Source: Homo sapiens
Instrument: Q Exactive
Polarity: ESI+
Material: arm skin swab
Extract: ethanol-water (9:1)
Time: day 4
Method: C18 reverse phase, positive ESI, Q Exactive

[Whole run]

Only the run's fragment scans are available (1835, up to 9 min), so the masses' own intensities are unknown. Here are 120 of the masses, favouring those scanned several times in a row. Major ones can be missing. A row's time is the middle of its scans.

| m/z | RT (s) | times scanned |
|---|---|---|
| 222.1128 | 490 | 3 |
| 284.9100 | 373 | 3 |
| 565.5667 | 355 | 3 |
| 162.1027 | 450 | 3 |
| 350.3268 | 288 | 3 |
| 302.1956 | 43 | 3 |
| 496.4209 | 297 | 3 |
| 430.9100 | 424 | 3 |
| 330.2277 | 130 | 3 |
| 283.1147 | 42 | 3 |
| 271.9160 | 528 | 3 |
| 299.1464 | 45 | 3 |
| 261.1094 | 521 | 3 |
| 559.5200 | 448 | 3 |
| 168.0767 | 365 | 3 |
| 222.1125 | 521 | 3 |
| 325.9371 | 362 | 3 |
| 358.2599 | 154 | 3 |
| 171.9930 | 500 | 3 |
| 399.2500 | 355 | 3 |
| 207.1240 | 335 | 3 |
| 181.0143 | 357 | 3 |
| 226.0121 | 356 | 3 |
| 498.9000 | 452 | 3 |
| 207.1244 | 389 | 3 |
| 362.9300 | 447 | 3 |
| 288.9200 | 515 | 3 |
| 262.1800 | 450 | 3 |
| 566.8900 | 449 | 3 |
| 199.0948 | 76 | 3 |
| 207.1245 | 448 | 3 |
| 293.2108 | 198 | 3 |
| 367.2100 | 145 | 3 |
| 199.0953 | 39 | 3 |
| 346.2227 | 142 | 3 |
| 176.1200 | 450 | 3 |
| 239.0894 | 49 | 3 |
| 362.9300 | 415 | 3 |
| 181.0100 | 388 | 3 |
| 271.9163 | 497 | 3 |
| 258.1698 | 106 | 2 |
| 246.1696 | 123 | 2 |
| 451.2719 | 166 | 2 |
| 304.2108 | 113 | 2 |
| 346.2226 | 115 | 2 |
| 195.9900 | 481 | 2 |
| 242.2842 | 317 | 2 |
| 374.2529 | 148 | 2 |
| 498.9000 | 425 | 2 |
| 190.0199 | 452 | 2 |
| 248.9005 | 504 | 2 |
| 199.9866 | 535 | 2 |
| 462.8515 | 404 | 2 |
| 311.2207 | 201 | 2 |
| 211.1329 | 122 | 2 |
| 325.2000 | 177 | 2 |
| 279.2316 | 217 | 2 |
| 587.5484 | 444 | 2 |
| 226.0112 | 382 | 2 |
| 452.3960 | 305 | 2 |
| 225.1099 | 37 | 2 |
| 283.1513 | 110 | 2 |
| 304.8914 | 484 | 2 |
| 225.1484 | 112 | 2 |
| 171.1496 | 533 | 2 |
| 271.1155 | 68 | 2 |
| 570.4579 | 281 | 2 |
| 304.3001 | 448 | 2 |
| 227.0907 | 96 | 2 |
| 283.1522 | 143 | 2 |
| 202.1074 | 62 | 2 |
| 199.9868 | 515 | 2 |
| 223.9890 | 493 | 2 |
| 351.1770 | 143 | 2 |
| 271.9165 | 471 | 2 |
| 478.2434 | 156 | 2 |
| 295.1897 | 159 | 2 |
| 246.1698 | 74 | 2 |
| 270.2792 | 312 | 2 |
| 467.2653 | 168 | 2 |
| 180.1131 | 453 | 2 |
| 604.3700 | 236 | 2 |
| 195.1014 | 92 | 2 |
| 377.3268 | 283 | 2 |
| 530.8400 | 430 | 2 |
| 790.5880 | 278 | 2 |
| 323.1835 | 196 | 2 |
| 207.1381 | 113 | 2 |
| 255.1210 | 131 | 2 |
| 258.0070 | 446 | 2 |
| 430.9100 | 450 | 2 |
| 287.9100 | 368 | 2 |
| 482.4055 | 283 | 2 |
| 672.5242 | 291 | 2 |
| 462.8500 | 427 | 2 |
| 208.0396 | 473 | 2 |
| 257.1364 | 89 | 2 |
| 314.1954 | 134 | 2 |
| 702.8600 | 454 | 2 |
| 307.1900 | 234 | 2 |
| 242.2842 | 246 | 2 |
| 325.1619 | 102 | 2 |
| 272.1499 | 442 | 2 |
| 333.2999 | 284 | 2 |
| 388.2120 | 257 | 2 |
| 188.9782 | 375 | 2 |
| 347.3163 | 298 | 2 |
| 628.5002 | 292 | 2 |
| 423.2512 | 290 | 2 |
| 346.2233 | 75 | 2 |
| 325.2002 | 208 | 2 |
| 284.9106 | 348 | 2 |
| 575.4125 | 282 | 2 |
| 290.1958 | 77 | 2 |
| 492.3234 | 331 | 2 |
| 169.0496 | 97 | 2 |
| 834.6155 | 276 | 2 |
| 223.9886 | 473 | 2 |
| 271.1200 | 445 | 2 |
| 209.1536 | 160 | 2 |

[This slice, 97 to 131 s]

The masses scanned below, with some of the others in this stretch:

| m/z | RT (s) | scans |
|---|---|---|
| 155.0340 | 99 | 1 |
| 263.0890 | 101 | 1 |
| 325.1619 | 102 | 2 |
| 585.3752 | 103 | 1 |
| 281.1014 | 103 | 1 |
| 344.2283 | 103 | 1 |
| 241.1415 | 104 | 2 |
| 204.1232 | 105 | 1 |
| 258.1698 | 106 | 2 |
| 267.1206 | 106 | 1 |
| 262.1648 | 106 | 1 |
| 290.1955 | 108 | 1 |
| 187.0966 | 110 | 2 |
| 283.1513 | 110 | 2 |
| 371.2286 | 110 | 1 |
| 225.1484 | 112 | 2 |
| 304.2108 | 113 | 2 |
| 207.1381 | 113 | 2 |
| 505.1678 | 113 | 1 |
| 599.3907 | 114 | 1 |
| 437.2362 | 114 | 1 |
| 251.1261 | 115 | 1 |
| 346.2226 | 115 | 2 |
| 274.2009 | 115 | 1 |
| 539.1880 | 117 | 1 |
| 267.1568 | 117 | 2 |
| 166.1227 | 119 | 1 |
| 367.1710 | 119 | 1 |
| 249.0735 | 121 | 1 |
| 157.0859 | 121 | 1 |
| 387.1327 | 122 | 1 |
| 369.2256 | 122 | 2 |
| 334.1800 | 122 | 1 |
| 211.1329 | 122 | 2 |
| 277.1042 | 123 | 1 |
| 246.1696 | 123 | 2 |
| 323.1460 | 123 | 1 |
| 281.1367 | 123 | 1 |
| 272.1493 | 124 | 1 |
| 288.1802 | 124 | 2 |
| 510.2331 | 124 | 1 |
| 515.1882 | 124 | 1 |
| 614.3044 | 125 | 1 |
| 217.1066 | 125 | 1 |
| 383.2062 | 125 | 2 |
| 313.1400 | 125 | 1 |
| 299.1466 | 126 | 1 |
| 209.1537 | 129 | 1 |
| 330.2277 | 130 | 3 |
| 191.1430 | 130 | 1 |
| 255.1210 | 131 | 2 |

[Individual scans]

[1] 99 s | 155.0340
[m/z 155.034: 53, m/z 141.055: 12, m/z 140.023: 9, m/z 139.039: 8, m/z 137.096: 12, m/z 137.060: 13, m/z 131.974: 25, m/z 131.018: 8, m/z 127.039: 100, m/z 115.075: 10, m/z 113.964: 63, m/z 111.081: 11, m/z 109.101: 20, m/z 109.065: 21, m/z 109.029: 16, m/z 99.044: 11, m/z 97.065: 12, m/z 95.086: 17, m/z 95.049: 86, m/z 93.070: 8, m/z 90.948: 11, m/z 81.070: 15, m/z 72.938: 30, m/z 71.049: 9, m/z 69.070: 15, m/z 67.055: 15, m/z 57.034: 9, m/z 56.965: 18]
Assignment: The ion is C7H7O4+.

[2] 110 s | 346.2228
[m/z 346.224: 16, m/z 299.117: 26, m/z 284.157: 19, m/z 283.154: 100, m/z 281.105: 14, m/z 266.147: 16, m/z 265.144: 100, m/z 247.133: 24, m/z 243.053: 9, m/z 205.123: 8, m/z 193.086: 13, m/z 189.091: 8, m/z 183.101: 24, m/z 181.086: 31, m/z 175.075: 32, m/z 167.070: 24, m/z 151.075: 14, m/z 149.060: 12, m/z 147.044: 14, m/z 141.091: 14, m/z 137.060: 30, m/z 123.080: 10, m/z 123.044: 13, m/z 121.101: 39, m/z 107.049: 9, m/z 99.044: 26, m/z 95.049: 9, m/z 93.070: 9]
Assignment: Best ion formula, uncertain: C17H32NO6+. (p = 0.59).
Annotated peaks:
93.070 C7H9+
95.049 C6H7O+
99.044 C5H7O2+
107.049 C7H7O+
121.101 C9H13+
123.044 C7H7O2+
123.080 C8H11O+
137.060 C8H9O2+
141.091 C8H13O2+
147.044 C9H7O2+
149.060 C9H9O2+
151.075 C9H11O2+
167.070 C9H11O3+
175.075 C11H11O2+
181.086 C10H13O3+
183.101 C10H15O3+
189.091 C12H13O2+
247.133 C15H19O3+
265.144 C15H21O4+
283.154 C15H23O5+
346.224 C17H32NO6+ (precursor)

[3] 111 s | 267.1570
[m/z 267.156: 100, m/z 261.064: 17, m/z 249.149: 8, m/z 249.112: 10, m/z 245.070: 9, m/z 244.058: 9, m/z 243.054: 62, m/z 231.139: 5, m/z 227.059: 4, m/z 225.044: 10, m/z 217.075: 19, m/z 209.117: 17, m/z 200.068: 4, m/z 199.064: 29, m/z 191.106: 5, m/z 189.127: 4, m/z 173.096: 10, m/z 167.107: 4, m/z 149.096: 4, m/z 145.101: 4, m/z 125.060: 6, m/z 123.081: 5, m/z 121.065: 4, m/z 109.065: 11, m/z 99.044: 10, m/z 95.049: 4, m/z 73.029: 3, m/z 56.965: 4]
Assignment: Best ion formula, uncertain: C13H24NaO4+. A better scan would help confirm this.

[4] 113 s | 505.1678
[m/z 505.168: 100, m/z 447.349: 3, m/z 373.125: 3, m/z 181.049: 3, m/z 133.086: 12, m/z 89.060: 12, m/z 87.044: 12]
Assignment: Ion C23H30NaO11+, likely [M+Na]+ of C23H30O11; structure open. Another ion of the same compound would help confirm this. (p = 0.85).
Annotated peaks:
87.044 C4H7O2+
89.060 C4H9O2+
133.086 C6H13O3+
373.125 C18H22NaO7+
505.168 C23H30NaO11+ (precursor)

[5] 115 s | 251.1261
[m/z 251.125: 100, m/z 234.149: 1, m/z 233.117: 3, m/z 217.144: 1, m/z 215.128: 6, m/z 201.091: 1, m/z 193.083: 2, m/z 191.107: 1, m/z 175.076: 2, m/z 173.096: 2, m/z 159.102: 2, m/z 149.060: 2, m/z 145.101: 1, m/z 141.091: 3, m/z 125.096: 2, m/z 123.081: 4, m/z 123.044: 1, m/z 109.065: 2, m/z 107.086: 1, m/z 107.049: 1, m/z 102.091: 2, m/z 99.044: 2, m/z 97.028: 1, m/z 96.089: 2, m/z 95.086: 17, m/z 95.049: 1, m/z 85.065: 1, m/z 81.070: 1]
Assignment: Best ion formula, uncertain: C12H20NaO4+. (p = 0.56).
Annotated peaks:
81.070 C6H9+
85.065 C5H9O+
95.049 C6H7O+
95.086 C7H11+
97.028 C5H5O2+
99.044 C5H7O2+
107.049 C7H7O+
107.086 C8H11+
109.065 C7H9O+
123.044 C7H7O2+
123.081 C8H11O+
125.096 C8H13O+
141.091 C8H13O2+
145.101 C11H13+
149.060 C9H9O2+
159.102 C8H15O3+ (loss of C4H5NaO)
173.096 C12H13O+
191.107 C12H15O2+
193.083 C9H14NaO3+ (loss of C3H6O)
215.128 C11H19O4+ (loss of CHNa)
251.125 C12H20NaO4+ (precursor)

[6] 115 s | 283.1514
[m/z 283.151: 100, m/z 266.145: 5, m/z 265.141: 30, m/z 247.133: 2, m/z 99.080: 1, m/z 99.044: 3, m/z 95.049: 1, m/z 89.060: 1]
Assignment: Ion C13H24NaO5+, likely [M+Na]+ of C13H24O5; structure open. (p = 0.78).
Annotated peaks:
89.060 C4H9O2+
95.049 C6H7O+
99.044 C5H7O2+
99.080 C6H11O+
265.141 C13H22NaO4+ (loss of H2O)
283.151 C13H24NaO5+ (precursor)

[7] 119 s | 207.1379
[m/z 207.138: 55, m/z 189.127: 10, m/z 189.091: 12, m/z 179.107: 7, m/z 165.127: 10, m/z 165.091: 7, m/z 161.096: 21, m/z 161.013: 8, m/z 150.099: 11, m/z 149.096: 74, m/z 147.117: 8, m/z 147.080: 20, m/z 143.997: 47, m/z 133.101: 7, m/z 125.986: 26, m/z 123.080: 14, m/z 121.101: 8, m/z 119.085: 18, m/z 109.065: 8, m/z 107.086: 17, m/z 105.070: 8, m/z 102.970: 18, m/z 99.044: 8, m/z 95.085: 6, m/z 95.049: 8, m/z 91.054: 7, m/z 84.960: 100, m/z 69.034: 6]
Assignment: The ion is C13H19O2+.

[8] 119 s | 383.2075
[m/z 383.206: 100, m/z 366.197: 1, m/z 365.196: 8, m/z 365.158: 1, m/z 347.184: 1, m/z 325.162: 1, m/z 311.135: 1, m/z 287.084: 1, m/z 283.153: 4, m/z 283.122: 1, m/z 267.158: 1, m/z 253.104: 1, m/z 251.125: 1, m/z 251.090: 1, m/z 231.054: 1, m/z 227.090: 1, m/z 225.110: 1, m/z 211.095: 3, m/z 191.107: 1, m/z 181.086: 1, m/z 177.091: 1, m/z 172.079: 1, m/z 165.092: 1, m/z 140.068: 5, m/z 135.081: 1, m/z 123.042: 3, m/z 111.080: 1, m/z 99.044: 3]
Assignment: Small ions: 165.092 C10H13O2+, 135.081 C9H11O+, 99.044 C5H7O2+.

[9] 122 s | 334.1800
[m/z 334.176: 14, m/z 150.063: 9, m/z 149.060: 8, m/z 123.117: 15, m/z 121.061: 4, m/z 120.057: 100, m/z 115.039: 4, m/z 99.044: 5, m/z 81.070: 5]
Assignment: Best ion formula, uncertain: C14H28N3O4S+. This spectrum alone may not be enough to confirm it. (p = 0.52).
Annotated peaks:
81.070 C6H9+
99.044 C5H7O2+
115.039 C5H7O3+
120.057 C8H8O+•
123.117 C9H15+
149.060 C9H9O2+
334.176 C14H28N3O4S+ (precursor)
Ranked candidates for C14H27N3O4S [M+H]+:
Met-Leu-Ala, CSCCC(N)C(=O)NC(CC(C)C)C(=O)NC(C)C(=O)O: 6%
Met-Ile-Ala, CCC(C)C(NC(=O)C(N)CCSC)C(=O)NC(C)C(=O)O: 4%
other: 90%

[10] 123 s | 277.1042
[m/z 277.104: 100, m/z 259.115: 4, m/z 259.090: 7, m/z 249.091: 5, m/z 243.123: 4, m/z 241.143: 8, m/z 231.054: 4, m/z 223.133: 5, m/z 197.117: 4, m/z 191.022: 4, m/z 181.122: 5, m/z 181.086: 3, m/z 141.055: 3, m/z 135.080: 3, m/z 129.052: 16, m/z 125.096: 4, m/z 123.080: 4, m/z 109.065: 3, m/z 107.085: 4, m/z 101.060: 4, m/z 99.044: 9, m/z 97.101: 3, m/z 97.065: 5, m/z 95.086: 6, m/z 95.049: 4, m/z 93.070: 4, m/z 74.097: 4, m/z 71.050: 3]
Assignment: Ion C13H18NaO5+, likely [M+Na]+ of C13H18O5; structure open. (p = 0.76).
Annotated peaks:
71.050 C4H7O+
93.070 C7H9+
95.049 C6H7O+
95.086 C7H11+
97.065 C6H9O+
97.101 C7H13+
99.044 C5H7O2+
101.060 C5H9O2+
107.085 C8H11+
109.065 C7H9O+
123.080 C8H11O+
125.096 C8H13O+
129.052 C4H10NaO3+
135.080 C9H11O+
141.055 C7H9O3+
181.086 C10H13O3+ (loss of C3H5NaO2)
181.122 C11H17O2+ (loss of C2HNaO3)
197.117 C11H17O3+ (loss of C2HNaO2)
277.104 C13H18NaO5+ (precursor)

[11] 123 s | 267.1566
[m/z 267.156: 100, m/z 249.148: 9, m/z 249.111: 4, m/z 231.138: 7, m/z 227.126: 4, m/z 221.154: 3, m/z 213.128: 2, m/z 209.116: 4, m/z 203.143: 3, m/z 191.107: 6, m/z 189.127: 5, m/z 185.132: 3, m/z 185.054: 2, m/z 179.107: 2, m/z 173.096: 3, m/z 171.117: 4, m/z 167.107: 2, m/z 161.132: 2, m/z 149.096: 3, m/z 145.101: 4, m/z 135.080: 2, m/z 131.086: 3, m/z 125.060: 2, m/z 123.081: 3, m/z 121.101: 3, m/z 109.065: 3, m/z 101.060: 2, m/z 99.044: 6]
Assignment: Best ion formula, uncertain: C13H24NaO4+. A better scan would help confirm this. (p = 0.81).
Annotated peaks:
99.044 C5H7O2+
101.060 C5H9O2+
109.065 C7H9O+
121.101 C9H13+
123.081 C8H11O+
125.060 C7H9O2+
131.086 C10H11+
135.080 C9H11O+
145.101 C11H13+
149.096 C10H13O+
161.132 C12H17+
167.107 C10H15O2+
171.117 C13H15+
179.107 C11H15O2+
189.127 C13H17O+
209.116 C10H18NaO3+ (loss of C3H6O)
227.126 C10H20NaO4+ (loss of C3H4)
267.156 C13H24NaO4+ (precursor)

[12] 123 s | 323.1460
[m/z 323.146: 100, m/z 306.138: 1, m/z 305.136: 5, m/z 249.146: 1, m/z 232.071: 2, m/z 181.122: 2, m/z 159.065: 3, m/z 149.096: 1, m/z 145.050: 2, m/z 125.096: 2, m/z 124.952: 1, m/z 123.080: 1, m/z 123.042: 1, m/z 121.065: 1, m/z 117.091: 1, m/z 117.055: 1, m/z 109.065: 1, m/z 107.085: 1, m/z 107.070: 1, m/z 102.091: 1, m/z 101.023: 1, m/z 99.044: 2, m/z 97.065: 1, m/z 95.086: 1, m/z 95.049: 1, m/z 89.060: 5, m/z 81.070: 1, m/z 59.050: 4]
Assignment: Ion C15H24NaO6+, likely [M+Na]+ of C15H24O6; structure open. (p = 0.89).
Annotated peaks:
59.050 C3H7O+
81.070 C6H9+
89.060 C4H9O2+
95.049 C6H7O+
95.086 C7H11+
97.065 C6H9O+
99.044 C5H7O2+
101.023 C4H5O3+
107.070 C4H11O3+
107.085 C8H11+
109.065 C7H9O+
117.055 C5H9O3+
117.091 C6H13O2+
121.065 C8H9O+
123.042 C5H8NaO2+
123.080 C8H11O+
125.096 C8H13O+
145.050 C6H9O4+
149.096 C10H13O+
159.065 C7H11O4+
181.122 C11H17O2+
249.146 C13H22NaO3+ (loss of C2H2O3)
305.136 C15H22NaO5+ (loss of H2O)
323.146 C15H24NaO6+ (precursor)

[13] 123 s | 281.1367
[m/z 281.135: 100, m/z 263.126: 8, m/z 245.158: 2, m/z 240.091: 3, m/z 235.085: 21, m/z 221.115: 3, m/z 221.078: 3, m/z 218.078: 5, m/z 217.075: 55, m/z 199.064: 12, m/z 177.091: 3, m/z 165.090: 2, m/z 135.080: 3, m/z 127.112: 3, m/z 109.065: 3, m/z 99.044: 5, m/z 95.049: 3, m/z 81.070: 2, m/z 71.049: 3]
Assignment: Best ion formula, uncertain: C13H22NaO5+. A better scan would help confirm this.

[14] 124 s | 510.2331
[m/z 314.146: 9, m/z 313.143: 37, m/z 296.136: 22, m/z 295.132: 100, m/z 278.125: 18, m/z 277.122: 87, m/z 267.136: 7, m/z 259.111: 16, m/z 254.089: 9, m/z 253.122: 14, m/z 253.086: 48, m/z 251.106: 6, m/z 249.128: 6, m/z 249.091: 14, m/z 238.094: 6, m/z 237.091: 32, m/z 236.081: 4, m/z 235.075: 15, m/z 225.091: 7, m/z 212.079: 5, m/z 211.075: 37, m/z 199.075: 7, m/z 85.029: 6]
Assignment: Ion C25H36NO10+, likely [M+NH4]+ of C25H32O10; structure open. (p = 1.00).
Annotated peaks:
85.029 C4H5O2+
199.075 C13H11O2+
211.075 C14H11O2+
225.091 C15H13O2+
235.075 C16H11O2+
237.091 C16H13O2+
249.091 C17H13O2+
249.128 C18H17O+
251.106 C17H15O2+
253.086 C16H13O3+
253.122 C17H17O2+
259.111 C19H15O+
277.122 C19H17O2+
313.143 C19H21O4+

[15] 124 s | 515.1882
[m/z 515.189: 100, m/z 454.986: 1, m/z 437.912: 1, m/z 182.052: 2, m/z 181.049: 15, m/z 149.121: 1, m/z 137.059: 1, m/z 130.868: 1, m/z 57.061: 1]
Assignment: Comes out with scan 14, and together they fit one molecule, C25H32O10, as [M+NH4]+ there and [M+Na]+ here. The ion is then C25H32NaO10+.
Annotated peaks:
137.059 C8H9O2+
181.049 C9H9O4+
515.189 C25H32NaO10+ (precursor)

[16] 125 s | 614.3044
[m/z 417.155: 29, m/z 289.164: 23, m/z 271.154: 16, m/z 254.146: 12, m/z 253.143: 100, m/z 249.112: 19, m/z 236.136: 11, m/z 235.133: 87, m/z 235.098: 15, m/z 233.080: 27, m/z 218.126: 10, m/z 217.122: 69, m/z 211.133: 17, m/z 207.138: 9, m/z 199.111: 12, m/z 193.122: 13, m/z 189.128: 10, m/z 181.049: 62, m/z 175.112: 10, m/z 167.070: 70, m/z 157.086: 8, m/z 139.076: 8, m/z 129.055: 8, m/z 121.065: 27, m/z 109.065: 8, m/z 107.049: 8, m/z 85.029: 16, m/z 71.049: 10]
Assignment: [M+NH4]+ of C26H44O15; a weak lead is CC(CC=CCC(C)C(CC(=O)O)OC1OC(COC2OC(C)C(O)C(O)C2O)C(O)C(O)C1O)C(O)CC(=O)O or something close to it. (p = 0.51).
Annotated peaks:
71.049 C4H7O+
85.029 C4H5O2+
107.049 C7H7O+
109.065 C7H9O+
121.065 C8H9O+
129.055 C6H9O3+
139.076 C8H11O2+
157.086 C8H13O3+
167.070 C9H11O3+
175.112 C12H15O+
181.049 C9H9O4+
193.122 C12H17O2+
199.111 C14H15O+
207.138 C13H19O2+
211.133 C12H19O3+
217.122 C14H17O2+
233.080 C13H13O4+
235.098 C13H15O4+
235.133 C14H19O3+
249.112 C14H17O4+
253.143 C14H21O4+
271.154 C14H23O5+
289.164 C14H25O6+
Ranked candidates for C26H44O15 [M+NH4]+:
CC(CC=CCC(C)C(CC(=O)O)OC1OC(COC2OC(C)C(O)C(O)C2O)C(O)C(O)C1O)C(O)CC(=O)O: 12%
other: 88%

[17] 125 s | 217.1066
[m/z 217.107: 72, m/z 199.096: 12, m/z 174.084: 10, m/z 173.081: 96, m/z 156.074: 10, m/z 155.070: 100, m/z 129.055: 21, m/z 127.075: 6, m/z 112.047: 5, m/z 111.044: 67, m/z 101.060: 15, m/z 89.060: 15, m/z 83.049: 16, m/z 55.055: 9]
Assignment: [M+H]+ of C10H16O5; best candidate, uncertain: Lactone G (AA-DEG), O=C1CCCCC(=O)OCCOCCO1. (p = 0.63).
Annotated peaks:
55.055 C4H7+
83.049 C5H7O+
89.060 C4H9O2+
101.060 C5H9O2+
111.044 C6H7O2+
127.075 C7H11O2+ (loss of C3H6O3)
129.055 C6H9O3+ (loss of C4H8O2)
155.070 C8H11O3+ (loss of C2H6O2)
173.081 C8H13O4+ (loss of C2H4O)
199.096 C10H15O4+ (loss of H2O)
217.107 C10H17O5+ (precursor)
Ranked candidates for C10H16O5 [M+H]+:
Lactone G (AA-DEG), O=C1CCCCC(=O)OCCOCCO1: 63%
other: 37%

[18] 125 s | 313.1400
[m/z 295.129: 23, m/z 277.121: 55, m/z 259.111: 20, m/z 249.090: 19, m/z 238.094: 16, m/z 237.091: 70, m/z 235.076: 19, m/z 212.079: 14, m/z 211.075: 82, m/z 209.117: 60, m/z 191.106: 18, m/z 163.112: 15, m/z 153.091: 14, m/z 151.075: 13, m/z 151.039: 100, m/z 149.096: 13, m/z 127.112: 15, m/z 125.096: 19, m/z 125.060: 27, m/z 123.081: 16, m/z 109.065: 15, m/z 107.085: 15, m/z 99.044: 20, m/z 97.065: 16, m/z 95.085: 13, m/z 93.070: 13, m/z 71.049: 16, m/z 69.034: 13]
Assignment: Precursor loses H2O to 295.129. Small ions: 163.112 C11H15O+, 149.096 C10H13O+, 123.081 C8H11O+, 109.065 C7H9O+, 107.085 C8H11+, 99.044 C5H7O2+, 97.065 C6H9O+, 95.085 C7H11+, 93.070 C7H9+, 71.049 C4H7O+, 69.034 C4H5O+.

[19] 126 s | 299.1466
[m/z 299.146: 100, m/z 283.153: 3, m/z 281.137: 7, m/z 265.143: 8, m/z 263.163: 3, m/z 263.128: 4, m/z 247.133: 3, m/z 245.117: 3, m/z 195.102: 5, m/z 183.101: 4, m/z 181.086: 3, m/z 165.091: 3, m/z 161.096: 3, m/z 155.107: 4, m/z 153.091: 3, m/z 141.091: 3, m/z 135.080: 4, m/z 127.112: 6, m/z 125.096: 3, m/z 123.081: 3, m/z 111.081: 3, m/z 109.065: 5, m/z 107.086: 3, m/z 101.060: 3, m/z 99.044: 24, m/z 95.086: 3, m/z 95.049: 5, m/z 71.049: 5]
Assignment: Best ion formula, uncertain: C13H24NaO6+. Another ion of the same compound would help confirm this. (p = 0.79).
Annotated peaks:
71.049 C4H7O+
95.049 C6H7O+
95.086 C7H11+
99.044 C5H7O2+
101.060 C5H9O2+
107.086 C8H11+
109.065 C7H9O+
111.081 C7H11O+
123.081 C8H11O+
125.096 C8H13O+
127.112 C8H15O+
135.080 C9H11O+
141.091 C8H13O2+
153.091 C9H13O2+
155.107 C9H15O2+
161.096 C11H13O+
165.091 C10H13O2+
181.086 C10H13O3+
183.101 C10H15O3+
195.102 C11H15O3+
281.137 C13H22NaO5+ (loss of H2O)
299.146 C13H24NaO6+ (precursor)

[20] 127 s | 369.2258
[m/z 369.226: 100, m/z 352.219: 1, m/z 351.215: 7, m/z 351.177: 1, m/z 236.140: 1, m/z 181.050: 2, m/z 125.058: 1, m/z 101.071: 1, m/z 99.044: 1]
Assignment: Ion C18H34NaO6+, likely [M+Na]+ of C18H34O6; structure open. (p = 0.93).
Annotated peaks:
99.044 C5H7O2+
125.058 C5H10NaO2+
351.215 C18H32NaO5+ (loss of H2O)
369.226 C18H34NaO6+ (precursor)
Ranked candidates for C18H34O6 [M+Na]+:
Phloionic acid, O=C(O)CCCCCCCC(O)C(O)CCCCCCCC(=O)O: 14%
13-(2,3-dihydroxycyclopentyl)-6,7-dihydroxytridecanoic acid, O=C(O)CCCCC(O)C(O)CCCCCCC1CCC(O)C1O: 3%
other: 83%

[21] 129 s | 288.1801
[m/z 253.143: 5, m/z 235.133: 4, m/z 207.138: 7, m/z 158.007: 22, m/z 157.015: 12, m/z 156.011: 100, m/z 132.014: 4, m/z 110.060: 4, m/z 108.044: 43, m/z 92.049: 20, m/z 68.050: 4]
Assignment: The ion is C14H26NO5+. A better scan would help confirm this.

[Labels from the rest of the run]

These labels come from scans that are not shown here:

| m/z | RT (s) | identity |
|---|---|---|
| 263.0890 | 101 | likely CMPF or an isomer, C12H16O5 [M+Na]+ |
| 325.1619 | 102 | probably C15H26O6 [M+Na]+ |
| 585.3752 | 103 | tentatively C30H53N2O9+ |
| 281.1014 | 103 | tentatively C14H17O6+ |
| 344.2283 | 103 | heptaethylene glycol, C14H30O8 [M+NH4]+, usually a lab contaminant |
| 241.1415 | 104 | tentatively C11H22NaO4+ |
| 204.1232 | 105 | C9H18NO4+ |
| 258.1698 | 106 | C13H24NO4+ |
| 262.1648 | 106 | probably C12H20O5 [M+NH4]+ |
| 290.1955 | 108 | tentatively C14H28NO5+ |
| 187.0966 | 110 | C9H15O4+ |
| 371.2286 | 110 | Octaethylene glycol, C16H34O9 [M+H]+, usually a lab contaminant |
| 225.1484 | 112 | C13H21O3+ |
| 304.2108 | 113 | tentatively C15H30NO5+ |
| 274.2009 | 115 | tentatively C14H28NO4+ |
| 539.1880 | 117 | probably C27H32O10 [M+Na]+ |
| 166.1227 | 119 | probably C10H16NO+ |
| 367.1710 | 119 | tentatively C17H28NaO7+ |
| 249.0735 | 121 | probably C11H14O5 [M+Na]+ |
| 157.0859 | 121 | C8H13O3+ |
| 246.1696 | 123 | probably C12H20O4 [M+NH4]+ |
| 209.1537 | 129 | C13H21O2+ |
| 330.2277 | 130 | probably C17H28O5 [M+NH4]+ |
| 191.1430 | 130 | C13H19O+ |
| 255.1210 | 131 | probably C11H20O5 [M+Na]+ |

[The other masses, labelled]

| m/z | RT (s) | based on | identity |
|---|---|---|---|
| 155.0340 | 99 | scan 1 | probably C7H7O4+ |
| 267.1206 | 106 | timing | probably [M+Na]+ of the molecule that gives 262.1648 (C12H20O5) |
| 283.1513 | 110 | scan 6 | probably C13H24O5 [M+Na]+ |
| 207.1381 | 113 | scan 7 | probably C13H19O2+ |
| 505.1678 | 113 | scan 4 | probably C23H30O11 [M+Na]+ |
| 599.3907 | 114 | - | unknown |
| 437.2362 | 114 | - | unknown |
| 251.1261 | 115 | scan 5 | tentatively C12H20NaO4+ |
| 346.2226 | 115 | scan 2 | tentatively C17H32NO6+ |
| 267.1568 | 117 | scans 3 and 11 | tentatively C13H24NaO4+ |
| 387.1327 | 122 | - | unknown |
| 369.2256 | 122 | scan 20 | probably C18H34O6 [M+Na]+ |
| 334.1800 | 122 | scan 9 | tentatively C14H28N3O4S+ |
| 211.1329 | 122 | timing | probably [M+H-H2O]+ of the molecule that gives 246.1696 (C12H20O4) |
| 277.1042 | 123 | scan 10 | probably C13H18O5 [M+Na]+ |
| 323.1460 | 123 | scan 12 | probably C15H24O6 [M+Na]+ |
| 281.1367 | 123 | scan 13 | tentatively C13H22NaO5+ |
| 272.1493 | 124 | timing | probably [M+NH4]+ of the molecule that gives 277.1042 (C13H18O5) |
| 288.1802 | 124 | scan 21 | probably C14H26NO5+ |
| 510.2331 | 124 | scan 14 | probably C25H32O10 [M+NH4]+ |
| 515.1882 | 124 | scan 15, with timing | probably [M+Na]+ of the molecule that gives 510.2331 (C25H32O10) |
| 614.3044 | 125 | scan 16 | tentatively CC(CC=CCC(C)C(CC(=O)O)OC1OC(COC2OC(C)C(O)C(O)C2O)C(O)C(O)C1O)C(O)CC(=O)O or an isomer, C26H44O15 [M+NH4]+ |
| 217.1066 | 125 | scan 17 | tentatively Lactone G (AA-DEG), C10H16O5 [M+H]+, usually a lab contaminant |
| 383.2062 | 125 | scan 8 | unknown |
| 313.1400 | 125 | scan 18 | unknown |
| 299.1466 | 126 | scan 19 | tentatively C13H24NaO6+ |

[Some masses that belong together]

- At 106 s, 2 masses probably come from one molecule, C12H20O5: 262.1648 [M+NH4]+ and 267.1206 [M+Na]+.
- At 123 s, 2 masses probably come from one molecule, C13H18O5: 277.1042 [M+Na]+ and 272.1493 [M+NH4]+.
- At 123 s, 2 masses probably come from one molecule, C12H20O4: 246.1696 [M+NH4]+ and 211.1329 [M+H-H2O]+.
- At 124 s, 2 masses probably come from one molecule, C25H32O10: 510.2331 [M+NH4]+ and 515.1882 [M+Na]+.